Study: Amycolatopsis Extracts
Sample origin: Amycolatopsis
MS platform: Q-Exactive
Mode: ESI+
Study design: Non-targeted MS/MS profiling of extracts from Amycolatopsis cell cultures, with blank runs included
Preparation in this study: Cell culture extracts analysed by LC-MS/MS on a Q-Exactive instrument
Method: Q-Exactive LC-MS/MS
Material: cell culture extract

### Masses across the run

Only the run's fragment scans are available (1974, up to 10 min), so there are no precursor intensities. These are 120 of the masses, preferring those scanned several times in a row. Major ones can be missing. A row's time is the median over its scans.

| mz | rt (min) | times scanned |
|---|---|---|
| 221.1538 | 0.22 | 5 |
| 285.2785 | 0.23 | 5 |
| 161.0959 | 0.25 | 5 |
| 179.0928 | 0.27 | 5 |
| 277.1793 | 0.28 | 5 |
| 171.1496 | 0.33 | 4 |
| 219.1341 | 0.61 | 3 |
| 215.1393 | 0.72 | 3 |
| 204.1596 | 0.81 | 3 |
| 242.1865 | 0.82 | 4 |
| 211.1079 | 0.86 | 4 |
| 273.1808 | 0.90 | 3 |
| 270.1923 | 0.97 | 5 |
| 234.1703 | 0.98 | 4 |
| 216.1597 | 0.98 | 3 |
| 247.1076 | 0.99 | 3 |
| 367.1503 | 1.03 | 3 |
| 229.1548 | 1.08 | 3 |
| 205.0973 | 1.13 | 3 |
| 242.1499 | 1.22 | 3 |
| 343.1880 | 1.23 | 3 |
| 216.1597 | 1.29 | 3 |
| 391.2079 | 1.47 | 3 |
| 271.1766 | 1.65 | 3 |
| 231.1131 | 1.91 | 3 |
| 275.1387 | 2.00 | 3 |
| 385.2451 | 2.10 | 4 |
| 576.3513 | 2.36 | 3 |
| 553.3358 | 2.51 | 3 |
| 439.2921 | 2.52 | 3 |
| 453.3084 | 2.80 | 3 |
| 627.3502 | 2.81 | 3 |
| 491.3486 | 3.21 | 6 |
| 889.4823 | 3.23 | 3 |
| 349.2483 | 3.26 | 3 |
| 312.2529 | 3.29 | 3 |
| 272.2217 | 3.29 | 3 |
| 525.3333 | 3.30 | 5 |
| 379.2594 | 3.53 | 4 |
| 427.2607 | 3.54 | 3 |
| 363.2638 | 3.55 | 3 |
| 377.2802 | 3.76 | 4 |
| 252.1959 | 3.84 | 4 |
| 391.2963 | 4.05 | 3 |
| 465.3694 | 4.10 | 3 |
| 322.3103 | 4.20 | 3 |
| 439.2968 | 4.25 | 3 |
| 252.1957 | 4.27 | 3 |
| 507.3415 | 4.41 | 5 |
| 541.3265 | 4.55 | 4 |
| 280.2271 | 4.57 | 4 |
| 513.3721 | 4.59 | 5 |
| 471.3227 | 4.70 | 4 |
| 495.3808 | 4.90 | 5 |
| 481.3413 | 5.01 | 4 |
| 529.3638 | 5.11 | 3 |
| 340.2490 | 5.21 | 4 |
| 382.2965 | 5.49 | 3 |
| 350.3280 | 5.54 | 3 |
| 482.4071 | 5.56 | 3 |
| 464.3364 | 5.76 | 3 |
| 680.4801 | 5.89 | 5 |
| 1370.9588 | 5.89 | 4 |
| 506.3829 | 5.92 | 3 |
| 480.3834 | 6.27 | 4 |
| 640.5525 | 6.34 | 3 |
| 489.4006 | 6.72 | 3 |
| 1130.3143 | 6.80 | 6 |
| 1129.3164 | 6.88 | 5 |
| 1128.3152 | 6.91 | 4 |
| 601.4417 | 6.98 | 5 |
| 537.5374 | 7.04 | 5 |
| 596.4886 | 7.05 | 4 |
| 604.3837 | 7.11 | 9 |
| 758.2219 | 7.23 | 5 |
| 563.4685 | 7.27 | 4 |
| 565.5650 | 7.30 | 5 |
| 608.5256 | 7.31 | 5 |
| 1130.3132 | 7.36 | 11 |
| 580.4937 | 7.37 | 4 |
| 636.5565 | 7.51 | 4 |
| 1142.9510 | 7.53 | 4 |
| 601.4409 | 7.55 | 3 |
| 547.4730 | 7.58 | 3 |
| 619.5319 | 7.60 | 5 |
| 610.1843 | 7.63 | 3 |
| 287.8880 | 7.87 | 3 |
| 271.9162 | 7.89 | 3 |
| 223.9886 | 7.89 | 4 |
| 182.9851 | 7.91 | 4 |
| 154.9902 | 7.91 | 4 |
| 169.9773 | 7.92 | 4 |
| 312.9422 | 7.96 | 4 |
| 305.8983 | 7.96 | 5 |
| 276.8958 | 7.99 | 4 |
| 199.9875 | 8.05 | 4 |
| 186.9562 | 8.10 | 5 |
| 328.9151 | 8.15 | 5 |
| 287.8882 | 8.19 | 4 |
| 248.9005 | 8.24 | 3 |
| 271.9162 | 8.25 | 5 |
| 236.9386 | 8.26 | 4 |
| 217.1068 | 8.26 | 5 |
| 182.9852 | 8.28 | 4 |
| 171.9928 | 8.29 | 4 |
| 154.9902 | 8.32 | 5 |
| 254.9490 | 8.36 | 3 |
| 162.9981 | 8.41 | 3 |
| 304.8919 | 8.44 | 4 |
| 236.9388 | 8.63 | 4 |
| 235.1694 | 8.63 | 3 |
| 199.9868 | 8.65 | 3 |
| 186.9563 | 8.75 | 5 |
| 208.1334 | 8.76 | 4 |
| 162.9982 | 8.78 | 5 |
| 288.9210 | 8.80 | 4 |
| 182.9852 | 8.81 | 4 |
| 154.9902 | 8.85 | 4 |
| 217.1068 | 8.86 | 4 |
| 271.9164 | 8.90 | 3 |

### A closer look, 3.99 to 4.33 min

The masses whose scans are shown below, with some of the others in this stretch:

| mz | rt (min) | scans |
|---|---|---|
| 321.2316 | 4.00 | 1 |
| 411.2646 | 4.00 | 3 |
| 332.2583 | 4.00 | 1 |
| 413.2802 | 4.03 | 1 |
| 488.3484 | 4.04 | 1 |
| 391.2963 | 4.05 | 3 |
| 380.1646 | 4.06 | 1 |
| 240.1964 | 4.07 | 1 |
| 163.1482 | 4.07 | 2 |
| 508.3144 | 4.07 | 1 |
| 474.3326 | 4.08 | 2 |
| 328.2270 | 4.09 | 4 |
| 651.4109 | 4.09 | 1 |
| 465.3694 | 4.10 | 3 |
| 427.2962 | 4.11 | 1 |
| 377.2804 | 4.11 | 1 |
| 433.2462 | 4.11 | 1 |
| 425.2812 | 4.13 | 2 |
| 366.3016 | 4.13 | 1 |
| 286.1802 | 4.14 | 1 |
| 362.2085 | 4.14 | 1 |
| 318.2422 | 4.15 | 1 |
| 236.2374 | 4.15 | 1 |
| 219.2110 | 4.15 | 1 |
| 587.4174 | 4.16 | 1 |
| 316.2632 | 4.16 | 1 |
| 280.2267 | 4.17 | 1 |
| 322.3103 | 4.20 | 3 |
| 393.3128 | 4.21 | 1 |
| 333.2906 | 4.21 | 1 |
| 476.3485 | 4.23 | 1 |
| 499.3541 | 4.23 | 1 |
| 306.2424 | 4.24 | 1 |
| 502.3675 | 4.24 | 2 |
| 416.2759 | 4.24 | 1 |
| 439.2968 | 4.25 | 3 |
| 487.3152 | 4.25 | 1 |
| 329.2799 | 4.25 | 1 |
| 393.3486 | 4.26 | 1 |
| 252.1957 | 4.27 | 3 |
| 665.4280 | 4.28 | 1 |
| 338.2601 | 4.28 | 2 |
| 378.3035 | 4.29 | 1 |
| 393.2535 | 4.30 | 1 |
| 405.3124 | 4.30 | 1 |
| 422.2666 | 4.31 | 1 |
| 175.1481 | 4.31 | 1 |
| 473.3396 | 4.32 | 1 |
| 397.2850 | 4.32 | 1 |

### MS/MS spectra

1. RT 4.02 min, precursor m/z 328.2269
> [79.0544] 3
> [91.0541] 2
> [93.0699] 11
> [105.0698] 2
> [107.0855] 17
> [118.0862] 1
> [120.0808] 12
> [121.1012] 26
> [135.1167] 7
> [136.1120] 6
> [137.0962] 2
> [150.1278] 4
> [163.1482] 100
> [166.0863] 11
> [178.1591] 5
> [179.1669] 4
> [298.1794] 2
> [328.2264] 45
C21H30NO2+; most likely C21H29NO2 as [M+H]+. No structure assigned.
Fragment ions: 93.0699 C7H9+; 107.0855 C8H11+; 120.0808 C8H10N+; 121.1012 C9H13+; 135.1167 C10H15+; 136.1120 C9H14N+; 150.1278 C10H16N+; 163.1482 C12H19+; 166.0863 C9H12NO2+; 178.1591 C12H20N+; 328.2264 precursor

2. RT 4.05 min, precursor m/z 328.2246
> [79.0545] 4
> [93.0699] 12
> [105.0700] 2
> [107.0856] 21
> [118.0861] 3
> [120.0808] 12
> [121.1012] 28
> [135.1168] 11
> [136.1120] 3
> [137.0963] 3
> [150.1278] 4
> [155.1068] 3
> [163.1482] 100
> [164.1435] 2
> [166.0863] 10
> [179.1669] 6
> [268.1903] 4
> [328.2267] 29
C21H30NO2+; most likely C21H29NO2 as [M+H]+. No structure assigned.
Fragment ions: 79.0545 C6H7+; 93.0699 C7H9+; 107.0856 C8H11+; 120.0808 C8H10N+; 121.1012 C9H13+; 135.1168 C10H15+; 163.1482 C12H19+; 166.0863 C9H12NO2+; 328.2267 precursor

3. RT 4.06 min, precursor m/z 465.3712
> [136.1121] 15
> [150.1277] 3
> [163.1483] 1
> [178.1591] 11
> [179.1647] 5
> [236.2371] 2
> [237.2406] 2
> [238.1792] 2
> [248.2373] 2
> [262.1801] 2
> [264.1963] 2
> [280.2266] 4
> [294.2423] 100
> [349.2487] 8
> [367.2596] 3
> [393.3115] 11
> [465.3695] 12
Ion formula probably C27H49N2O4+. This scan alone may not settle the call.
Fragment ions: 136.1121 C9H14N+; 178.1591 C12H20N+; 294.2423 C18H32NO2+; 349.2487 C20H33N2O3+; 393.3115 C23H41N2O3+ (loss of C4H8O); 465.3695 precursor

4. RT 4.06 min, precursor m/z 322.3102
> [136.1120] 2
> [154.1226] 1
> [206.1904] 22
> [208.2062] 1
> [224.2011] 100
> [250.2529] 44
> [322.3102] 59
Ion formula C21H40NO+; adduct and structure open.
Fragment ions: 206.1904 C14H24N+; 224.2011 C14H26NO+ (loss of C7H14); 250.2529 C17H32N+ (loss of C4H8O); 322.3102 precursor

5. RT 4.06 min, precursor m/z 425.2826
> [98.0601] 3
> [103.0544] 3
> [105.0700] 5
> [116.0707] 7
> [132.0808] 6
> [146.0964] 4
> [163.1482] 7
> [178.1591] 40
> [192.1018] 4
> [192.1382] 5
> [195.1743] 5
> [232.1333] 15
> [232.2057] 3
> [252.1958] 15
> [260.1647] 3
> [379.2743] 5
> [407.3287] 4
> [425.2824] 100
Ranked ion formulas (unconfirmed): C23H41N2O3S+ 0.71. If right, neutral C23H40N2O3S, [M+H]+. Under C23H41N2O3S+: assigned product ions: 260.1647 C16H22NO2+, 252.1958 C15H26NO2+, 232.2057 C16H26N+, 232.1333 C14H18NO2+, 195.1743 C13H23O+, 192.1382 C12H18NO+, 192.1018 C11H14NO2+, 178.1591 C12H20N+, 163.1482 C12H19+, 146.0964 C10H12N+, 132.0808 C9H10N+, 116.0707 C5H10NO2+, 105.0700 C8H9+, 103.0544 C8H7+, 98.0601 C5H8NO+.

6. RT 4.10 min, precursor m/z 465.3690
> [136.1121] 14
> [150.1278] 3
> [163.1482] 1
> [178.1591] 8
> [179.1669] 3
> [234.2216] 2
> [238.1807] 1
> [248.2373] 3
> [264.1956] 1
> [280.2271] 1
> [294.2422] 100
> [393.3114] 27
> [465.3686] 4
Ion formula probably C27H49N2O4+. This scan alone may not settle the call.
Chance of each structure for C27H48N2O4 [M+H]+: CN1C(C)(C)CC(C(=O)OCC2CCC(COC(=O)C3CC(C)(C)NC3(C)C)CC2)C1(C)C, p=10%; other, p=90%
Fragment ions: 136.1121 C9H14N+; 178.1591 C12H20N+; 294.2422 C18H32NO2+; 393.3114 C23H41N2O3+ (loss of C4H8O); 465.3686 precursor

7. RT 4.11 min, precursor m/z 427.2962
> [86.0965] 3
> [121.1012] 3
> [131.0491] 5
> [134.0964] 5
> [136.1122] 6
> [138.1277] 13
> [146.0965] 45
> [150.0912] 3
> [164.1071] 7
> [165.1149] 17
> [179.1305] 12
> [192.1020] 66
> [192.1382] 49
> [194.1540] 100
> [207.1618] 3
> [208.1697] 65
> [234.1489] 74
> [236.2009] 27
Ion formula probably C26H39N2O3+.
Fragment ions: 131.0491 C9H7O+; 134.0964 C9H12N+; 136.1122 C9H14N+; 138.1277 C9H16N+; 146.0965 C10H12N+; 164.1071 C10H14NO+; 165.1149 C10H15NO+•; 179.1305 C11H17NO+•; 192.1020 C11H14NO2+; 192.1382 C12H18NO+; 194.1540 C12H20NO+; 208.1697 C13H22NO+; 234.1489 C14H20NO2+; 236.2009 C15H26NO+

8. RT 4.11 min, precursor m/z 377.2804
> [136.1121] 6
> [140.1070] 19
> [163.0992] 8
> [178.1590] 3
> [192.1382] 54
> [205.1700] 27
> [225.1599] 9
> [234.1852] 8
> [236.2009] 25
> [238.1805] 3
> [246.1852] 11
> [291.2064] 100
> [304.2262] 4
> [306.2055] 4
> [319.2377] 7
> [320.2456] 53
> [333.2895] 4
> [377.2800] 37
C22H37N2O3+; most likely C22H36N2O3 as [M+H]+. No structure assigned.
Fragment ions: 136.1121 C9H14N+; 140.1070 C8H14NO+; 192.1382 C12H18NO+; 205.1700 C13H21N2+; 225.1599 C12H21N2O2+; 234.1852 C15H24NO+; 236.2009 C15H26NO+; 246.1852 C16H24NO+; 291.2064 C17H27N2O2+ (loss of C5H10O); 306.2055 C18H28NO3+ (loss of C4H9N); 319.2377 C19H31N2O2+ (loss of C3H6O); 320.2456 C19H32N2O2+•; 377.2800 precursor

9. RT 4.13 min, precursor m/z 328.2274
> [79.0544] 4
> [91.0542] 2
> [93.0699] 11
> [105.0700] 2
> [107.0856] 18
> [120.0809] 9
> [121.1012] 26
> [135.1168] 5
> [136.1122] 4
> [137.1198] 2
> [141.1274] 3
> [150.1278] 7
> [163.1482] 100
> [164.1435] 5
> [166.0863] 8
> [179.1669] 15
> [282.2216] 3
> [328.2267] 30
C21H30NO2+; most likely C21H29NO2 as [M+H]+. No structure assigned. Likely class: Carboxylic acids and derivatives.
Fragment ions: 93.0699 C7H9+; 107.0856 C8H11+; 120.0809 C8H10N+; 121.1012 C9H13+; 135.1168 C10H15+; 136.1122 C9H14N+; 150.1278 C10H16N+; 163.1482 C12H19+; 164.1435 C11H18N+; 166.0863 C9H12NO2+; 328.2267 precursor

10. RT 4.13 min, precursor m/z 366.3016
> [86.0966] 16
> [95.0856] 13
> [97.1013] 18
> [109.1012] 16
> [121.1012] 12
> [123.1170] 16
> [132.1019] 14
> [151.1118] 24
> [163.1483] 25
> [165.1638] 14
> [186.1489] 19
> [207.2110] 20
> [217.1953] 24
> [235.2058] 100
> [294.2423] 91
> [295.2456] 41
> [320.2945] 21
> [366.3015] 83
Tentatively the lipid FA 16:2 amide of leucine (C22H39NO3, [M+H]+).
Fragment ions: 86.0966 C5H12N+; 95.0856 C7H11+; 97.1013 C7H13+; 109.1012 C8H13+; 121.1012 C9H13+; 123.1170 C9H15+; 132.1019 C6H14NO2+; 151.1118 C10H15O+; 163.1483 C12H19+; 165.1638 C12H21+; 186.1489 C10H20NO2+; 207.2110 C15H27+; 217.1953 C16H25+; 235.2058 C16H27O+; 294.2423 C18H32NO2+ (loss of C4H8O); 320.2945 C21H38NO+ (loss of CH2O2); 366.3015 precursor

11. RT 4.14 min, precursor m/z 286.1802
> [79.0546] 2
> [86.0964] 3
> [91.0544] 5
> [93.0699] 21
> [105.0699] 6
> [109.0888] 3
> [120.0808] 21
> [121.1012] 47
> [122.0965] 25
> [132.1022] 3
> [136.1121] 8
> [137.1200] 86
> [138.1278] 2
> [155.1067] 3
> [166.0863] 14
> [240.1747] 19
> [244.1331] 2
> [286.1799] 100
C18H24NO2+; most likely C18H23NO2 as [M+H]+. No structure assigned. Likely class: Carboxylic acids and derivatives.
Fragment ions: 91.0544 C7H7+; 93.0699 C7H9+; 105.0699 C8H9+; 120.0808 C8H10N+; 121.1012 C9H13+; 122.0965 C8H12N+; 136.1121 C9H14N+; 166.0863 C9H12NO2+; 240.1747 C17H22N+ (loss of CH2O2); 286.1799 precursor

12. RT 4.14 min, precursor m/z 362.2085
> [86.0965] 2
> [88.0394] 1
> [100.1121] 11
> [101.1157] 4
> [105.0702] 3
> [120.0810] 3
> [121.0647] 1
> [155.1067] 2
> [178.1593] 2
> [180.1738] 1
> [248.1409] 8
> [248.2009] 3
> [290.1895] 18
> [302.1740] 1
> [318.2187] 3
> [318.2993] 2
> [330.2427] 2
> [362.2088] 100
Neutral losses: CO2 to 318.2187. By mass alone: 120.0810 C8H10N+, 105.0702 C8H9+, 100.1121 C6H14N+, 88.0394 C3H6NO2+, 86.0965 C5H12N+. Commonly read as 120.0810 (phenylalanine immonium), though other structures fit. Ranked ion formulas (unconfirmed): C17H33NO5P+ 0.16.

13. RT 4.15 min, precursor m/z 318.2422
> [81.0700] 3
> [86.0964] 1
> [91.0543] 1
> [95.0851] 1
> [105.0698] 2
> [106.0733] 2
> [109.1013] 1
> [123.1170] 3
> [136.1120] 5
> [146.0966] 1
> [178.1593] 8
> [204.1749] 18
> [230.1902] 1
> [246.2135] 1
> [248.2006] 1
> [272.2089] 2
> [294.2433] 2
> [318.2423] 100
C20H32NO2+; most likely C20H31NO2 as [M+H]+. No structure assigned.
Fragment ions: 81.0700 C6H9+; 86.0964 C5H12N+; 91.0543 C7H7+; 95.0851 C7H11+; 105.0698 C8H9+; 109.1013 C8H13+; 123.1170 C9H15+; 136.1120 C9H14N+; 146.0966 C10H12N+; 178.1593 C12H20N+; 204.1749 C14H22N+; 230.1902 C16H24N+ (loss of C4H8O2); 248.2006 C16H26NO+ (loss of C4H6O); 318.2423 precursor

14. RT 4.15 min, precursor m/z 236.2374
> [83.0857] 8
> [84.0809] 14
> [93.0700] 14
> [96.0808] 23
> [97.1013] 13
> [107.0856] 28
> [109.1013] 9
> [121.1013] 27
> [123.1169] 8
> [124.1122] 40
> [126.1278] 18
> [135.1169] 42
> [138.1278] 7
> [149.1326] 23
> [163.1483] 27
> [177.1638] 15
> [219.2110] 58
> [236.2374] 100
Ion formula C16H30N+; adduct and structure open.
Fragment ions: 83.0857 C6H11+; 84.0809 C5H10N+; 93.0700 C7H9+; 96.0808 C6H10N+; 97.1013 C7H13+; 107.0856 C8H11+; 109.1013 C8H13+; 121.1013 C9H13+; 123.1169 C9H15+; 124.1122 C8H14N+; 126.1278 C8H16N+; 135.1169 C10H15+; 138.1278 C9H16N+ (loss of C7H14); 149.1326 C11H17+ (loss of C5H13N); 163.1483 C12H19+ (loss of C4H11N); 177.1638 C13H21+ (loss of C3H9N); 219.2110 C16H27+ (loss of NH3); 236.2374 precursor

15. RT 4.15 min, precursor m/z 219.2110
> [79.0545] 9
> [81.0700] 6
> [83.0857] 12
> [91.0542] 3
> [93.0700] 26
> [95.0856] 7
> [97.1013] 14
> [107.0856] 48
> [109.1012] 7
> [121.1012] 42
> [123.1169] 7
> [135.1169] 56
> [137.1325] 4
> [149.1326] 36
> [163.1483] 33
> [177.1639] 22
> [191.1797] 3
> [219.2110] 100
Ion formula C16H27+; adduct and structure open.
Fragment ions: 79.0545 C6H7+; 81.0700 C6H9+; 83.0857 C6H11+; 91.0542 C7H7+; 93.0700 C7H9+; 95.0856 C7H11+; 97.1013 C7H13+; 107.0856 C8H11+; 109.1012 C8H13+; 121.1012 C9H13+ (loss of C7H14); 123.1169 C9H15+ (loss of C7H12); 135.1169 C10H15+ (loss of C6H12); 137.1325 C10H17+ (loss of C6H10); 149.1326 C11H17+ (loss of C5H10); 163.1483 C12H19+ (loss of C4H8); 177.1639 C13H21+ (loss of C3H6); 191.1797 C14H23+ (loss of C2H4); 219.2110 precursor

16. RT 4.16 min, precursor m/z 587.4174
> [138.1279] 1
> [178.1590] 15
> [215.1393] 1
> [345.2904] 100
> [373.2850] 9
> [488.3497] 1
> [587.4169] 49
Ranked ion formulas (unconfirmed): C33H55N4O5+ 0.15.

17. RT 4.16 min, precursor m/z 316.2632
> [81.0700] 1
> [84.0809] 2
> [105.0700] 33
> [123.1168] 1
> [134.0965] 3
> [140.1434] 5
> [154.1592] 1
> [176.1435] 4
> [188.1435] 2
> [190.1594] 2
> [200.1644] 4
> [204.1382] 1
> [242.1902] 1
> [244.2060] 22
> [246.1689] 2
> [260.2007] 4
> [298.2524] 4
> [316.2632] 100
Ion formula C21H34NO+; adduct and structure open.
Fragment ions: 84.0809 C5H10N+; 105.0700 C8H9+; 123.1168 C9H15+; 134.0965 C9H12N+; 140.1434 C9H18N+; 176.1435 C12H18N+; 188.1435 C13H18N+; 190.1594 C13H20N+; 244.2060 C17H26N+ (loss of C4H8O); 260.2007 C17H26NO+ (loss of C4H8); 298.2524 C21H32N+ (loss of H2O); 316.2632 precursor

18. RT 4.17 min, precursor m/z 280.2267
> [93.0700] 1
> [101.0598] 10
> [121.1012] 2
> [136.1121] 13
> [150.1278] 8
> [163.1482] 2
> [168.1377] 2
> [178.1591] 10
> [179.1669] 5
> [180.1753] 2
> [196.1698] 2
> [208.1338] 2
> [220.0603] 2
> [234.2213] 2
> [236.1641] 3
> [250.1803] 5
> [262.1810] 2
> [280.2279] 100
Ion formula probably C17H30NO2+.
Fragment ions: 93.0700 C7H9+; 101.0598 C5H9O2+; 121.1012 C9H13+; 136.1121 C9H14N+; 150.1278 C10H16N+; 163.1482 C12H19+; 168.1377 C10H18NO+; 178.1591 C12H20N+; 180.1753 C12H22N+; 196.1698 C12H22NO+ (loss of C5H8O); 208.1338 C12H18NO2+ (loss of C5H12); 234.2213 C16H28N+ (loss of CH2O2); 236.1641 C14H22NO2+ (loss of C3H8); 250.1803 C15H24NO2+ (loss of C2H6); 280.2279 precursor

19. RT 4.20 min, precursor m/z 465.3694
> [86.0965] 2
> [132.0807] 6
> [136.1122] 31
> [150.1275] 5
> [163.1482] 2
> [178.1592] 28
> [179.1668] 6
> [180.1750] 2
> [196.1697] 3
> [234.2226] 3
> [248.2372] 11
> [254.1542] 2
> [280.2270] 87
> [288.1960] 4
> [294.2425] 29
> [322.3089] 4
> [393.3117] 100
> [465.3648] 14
Ion formula probably C27H49N2O4+.
Chance of each structure for C27H48N2O4 [M+H]+: CN1C(C)(C)CC(C(=O)OCC2CCC(COC(=O)C3CC(C)(C)NC3(C)C)CC2)C1(C)C, p=14%; other, p=86%
Fragment ions: 132.0807 C9H10N+; 136.1122 C9H14N+; 150.1275 C10H16N+; 178.1592 C12H20N+; 248.2372 C17H30N+; 280.2270 C17H30NO2+; 294.2425 C18H32NO2+; 393.3117 C23H41N2O3+ (loss of C4H8O); 465.3648 precursor

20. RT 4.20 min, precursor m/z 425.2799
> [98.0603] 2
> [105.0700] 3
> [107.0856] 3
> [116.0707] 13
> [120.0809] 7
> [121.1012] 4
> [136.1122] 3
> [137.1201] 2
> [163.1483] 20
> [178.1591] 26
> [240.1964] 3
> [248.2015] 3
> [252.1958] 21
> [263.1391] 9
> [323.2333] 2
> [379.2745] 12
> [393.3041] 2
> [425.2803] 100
Ion formula C26H37N2O3+; adduct and structure open.
Fragment ions: 98.0603 C5H8NO+; 105.0700 C8H9+; 107.0856 C8H11+; 116.0707 C5H10NO2+; 120.0809 C8H10N+; 121.1012 C9H13+; 136.1122 C9H14N+; 163.1483 C12H19+; 178.1591 C12H20N+; 240.1964 C14H26NO2+; 248.2015 C16H26NO+; 252.1958 C15H26NO2+; 263.1391 C14H19N2O3+; 323.2333 C18H31N2O3+; 379.2745 C25H35N2O+ (loss of CH2O2); 425.2803 precursor

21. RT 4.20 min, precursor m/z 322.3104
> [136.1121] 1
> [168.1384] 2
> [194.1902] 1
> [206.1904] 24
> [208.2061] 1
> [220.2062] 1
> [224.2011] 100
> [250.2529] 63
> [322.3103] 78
Ion formula C21H40NO+; adduct and structure open.
Fragment ions: 206.1904 C14H24N+; 224.2011 C14H26NO+ (loss of C7H14); 250.2529 C17H32N+ (loss of C4H8O); 322.3103 precursor

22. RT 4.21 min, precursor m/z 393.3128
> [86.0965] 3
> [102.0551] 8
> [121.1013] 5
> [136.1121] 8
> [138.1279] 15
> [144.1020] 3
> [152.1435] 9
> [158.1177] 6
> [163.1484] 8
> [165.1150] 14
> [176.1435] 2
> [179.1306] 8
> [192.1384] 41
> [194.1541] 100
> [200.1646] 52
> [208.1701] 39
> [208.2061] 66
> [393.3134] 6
By mass alone: 163.1484 C12H19+, 152.1435 C10H18N+, 138.1279 C9H16N+, 136.1121 C9H14N+, 102.0551 C4H8NO2+. Ranked ion formulas (unconfirmed): C23H41N2O3+ 0.25.

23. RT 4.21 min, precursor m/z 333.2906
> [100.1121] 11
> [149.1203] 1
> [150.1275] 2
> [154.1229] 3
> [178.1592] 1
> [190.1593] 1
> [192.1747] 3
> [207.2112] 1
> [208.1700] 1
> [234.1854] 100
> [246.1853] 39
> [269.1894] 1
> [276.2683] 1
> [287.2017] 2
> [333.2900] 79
C21H37N2O+; most likely C21H36N2O as [M+H]+. No structure assigned.
Fragment ions: 100.1121 C6H14N+; 234.1854 C15H24NO+ (loss of C6H13N); 246.1853 C16H24NO+ (loss of C5H13N); 333.2900 precursor

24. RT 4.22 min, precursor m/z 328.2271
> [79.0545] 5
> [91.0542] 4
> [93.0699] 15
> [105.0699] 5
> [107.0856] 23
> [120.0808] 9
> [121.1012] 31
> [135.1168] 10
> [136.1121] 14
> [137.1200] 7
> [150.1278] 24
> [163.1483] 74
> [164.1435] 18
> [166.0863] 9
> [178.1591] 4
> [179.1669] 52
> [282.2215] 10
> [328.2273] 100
Ion formula C21H30NO2+; adduct and structure open. Likely class: Carboxylic acids and derivatives.
Fragment ions: 79.0545 C6H7+; 91.0542 C7H7+; 93.0699 C7H9+; 105.0699 C8H9+; 107.0856 C8H11+; 120.0808 C8H10N+; 121.1012 C9H13+; 135.1168 C10H15+; 136.1121 C9H14N+; 150.1278 C10H16N+; 163.1483 C12H19+; 164.1435 C11H18N+; 166.0863 C9H12NO2+; 178.1591 C12H20N+; 282.2215 C20H28N+ (loss of CH2O2); 328.2273 precursor

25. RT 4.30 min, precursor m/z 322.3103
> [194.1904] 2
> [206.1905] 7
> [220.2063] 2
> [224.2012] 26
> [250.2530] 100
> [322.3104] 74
C21H40NO+; most likely C21H39NO as [M+H]+. No structure assigned.
Chance of each structure for C21H39NO [M+H]+: CCCCC1CCCC1CCCCCCCC1=NC(C)(C)CO1, p=7%; 2-[(Z)-hexadec-9-enyl]-4,4-dimethyl-5H-1,3-oxazole, CCCCCCC=CCCCCCCCCC1=NC(C)(C)CO1, p=4%; 2-[(Z)-hexadec-8-enyl]-4,4-dimethyl-5H-1,3-oxazole, CCCCCCCC=CCCCCCCCC1=NC(C)(C)CO1, p=4%; other, p=85%
Fragment ions: 206.1905 C14H24N+; 224.2012 C14H26NO+ (loss of C7H14); 250.2530 C17H32N+ (loss of C4H8O); 322.3104 precursor

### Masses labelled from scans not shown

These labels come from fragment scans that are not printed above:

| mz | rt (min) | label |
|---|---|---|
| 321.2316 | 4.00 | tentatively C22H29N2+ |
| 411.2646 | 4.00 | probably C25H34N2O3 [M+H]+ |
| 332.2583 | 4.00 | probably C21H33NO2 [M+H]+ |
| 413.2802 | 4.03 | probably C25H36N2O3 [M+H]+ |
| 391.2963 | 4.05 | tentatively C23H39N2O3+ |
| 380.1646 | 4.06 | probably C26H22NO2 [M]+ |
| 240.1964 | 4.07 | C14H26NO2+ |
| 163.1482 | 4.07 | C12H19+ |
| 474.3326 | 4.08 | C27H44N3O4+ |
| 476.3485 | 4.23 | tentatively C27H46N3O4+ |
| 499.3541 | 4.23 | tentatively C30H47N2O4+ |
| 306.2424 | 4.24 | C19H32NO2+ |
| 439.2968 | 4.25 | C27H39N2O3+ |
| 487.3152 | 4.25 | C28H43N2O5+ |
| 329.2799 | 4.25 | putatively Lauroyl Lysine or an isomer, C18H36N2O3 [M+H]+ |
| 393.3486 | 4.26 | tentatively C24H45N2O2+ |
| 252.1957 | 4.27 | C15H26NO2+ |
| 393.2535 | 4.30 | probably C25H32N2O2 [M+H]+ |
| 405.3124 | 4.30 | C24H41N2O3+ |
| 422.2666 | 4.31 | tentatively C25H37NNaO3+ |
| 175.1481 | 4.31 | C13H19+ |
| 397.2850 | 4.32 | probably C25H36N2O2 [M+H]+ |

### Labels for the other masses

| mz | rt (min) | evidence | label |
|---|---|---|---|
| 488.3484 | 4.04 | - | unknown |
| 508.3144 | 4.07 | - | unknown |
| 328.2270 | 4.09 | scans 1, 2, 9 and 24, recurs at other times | probably C21H29NO2 [M+H]+ (perhaps background, or a peak's tail) |
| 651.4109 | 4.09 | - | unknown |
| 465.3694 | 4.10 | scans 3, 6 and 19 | tentatively C27H49N2O4+ |
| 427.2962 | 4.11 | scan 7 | tentatively C26H39N2O3+ |
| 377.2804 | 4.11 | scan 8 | probably C22H36N2O3 [M+H]+ |
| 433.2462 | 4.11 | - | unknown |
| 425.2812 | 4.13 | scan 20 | C26H37N2O3+ |
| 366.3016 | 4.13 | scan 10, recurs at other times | tentatively FA 16:2 amide of leucine, C22H39NO3 [M+H]+ (perhaps background, or a peak's tail) |
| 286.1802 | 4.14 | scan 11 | probably C18H23NO2 [M+H]+ |
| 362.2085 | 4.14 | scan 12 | unknown |
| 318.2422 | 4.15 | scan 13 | probably C20H31NO2 [M+H]+ |
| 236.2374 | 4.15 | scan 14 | C16H30N+ |
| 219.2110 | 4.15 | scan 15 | C16H27+ |
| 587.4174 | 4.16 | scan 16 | unknown |
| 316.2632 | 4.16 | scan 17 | C21H34NO+ |
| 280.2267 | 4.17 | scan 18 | tentatively C17H30NO2+ |
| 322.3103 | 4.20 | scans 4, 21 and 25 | probably C21H39NO [M+H]+ |
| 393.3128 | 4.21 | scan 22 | unknown |
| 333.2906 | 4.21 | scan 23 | probably C21H36N2O [M+H]+ |
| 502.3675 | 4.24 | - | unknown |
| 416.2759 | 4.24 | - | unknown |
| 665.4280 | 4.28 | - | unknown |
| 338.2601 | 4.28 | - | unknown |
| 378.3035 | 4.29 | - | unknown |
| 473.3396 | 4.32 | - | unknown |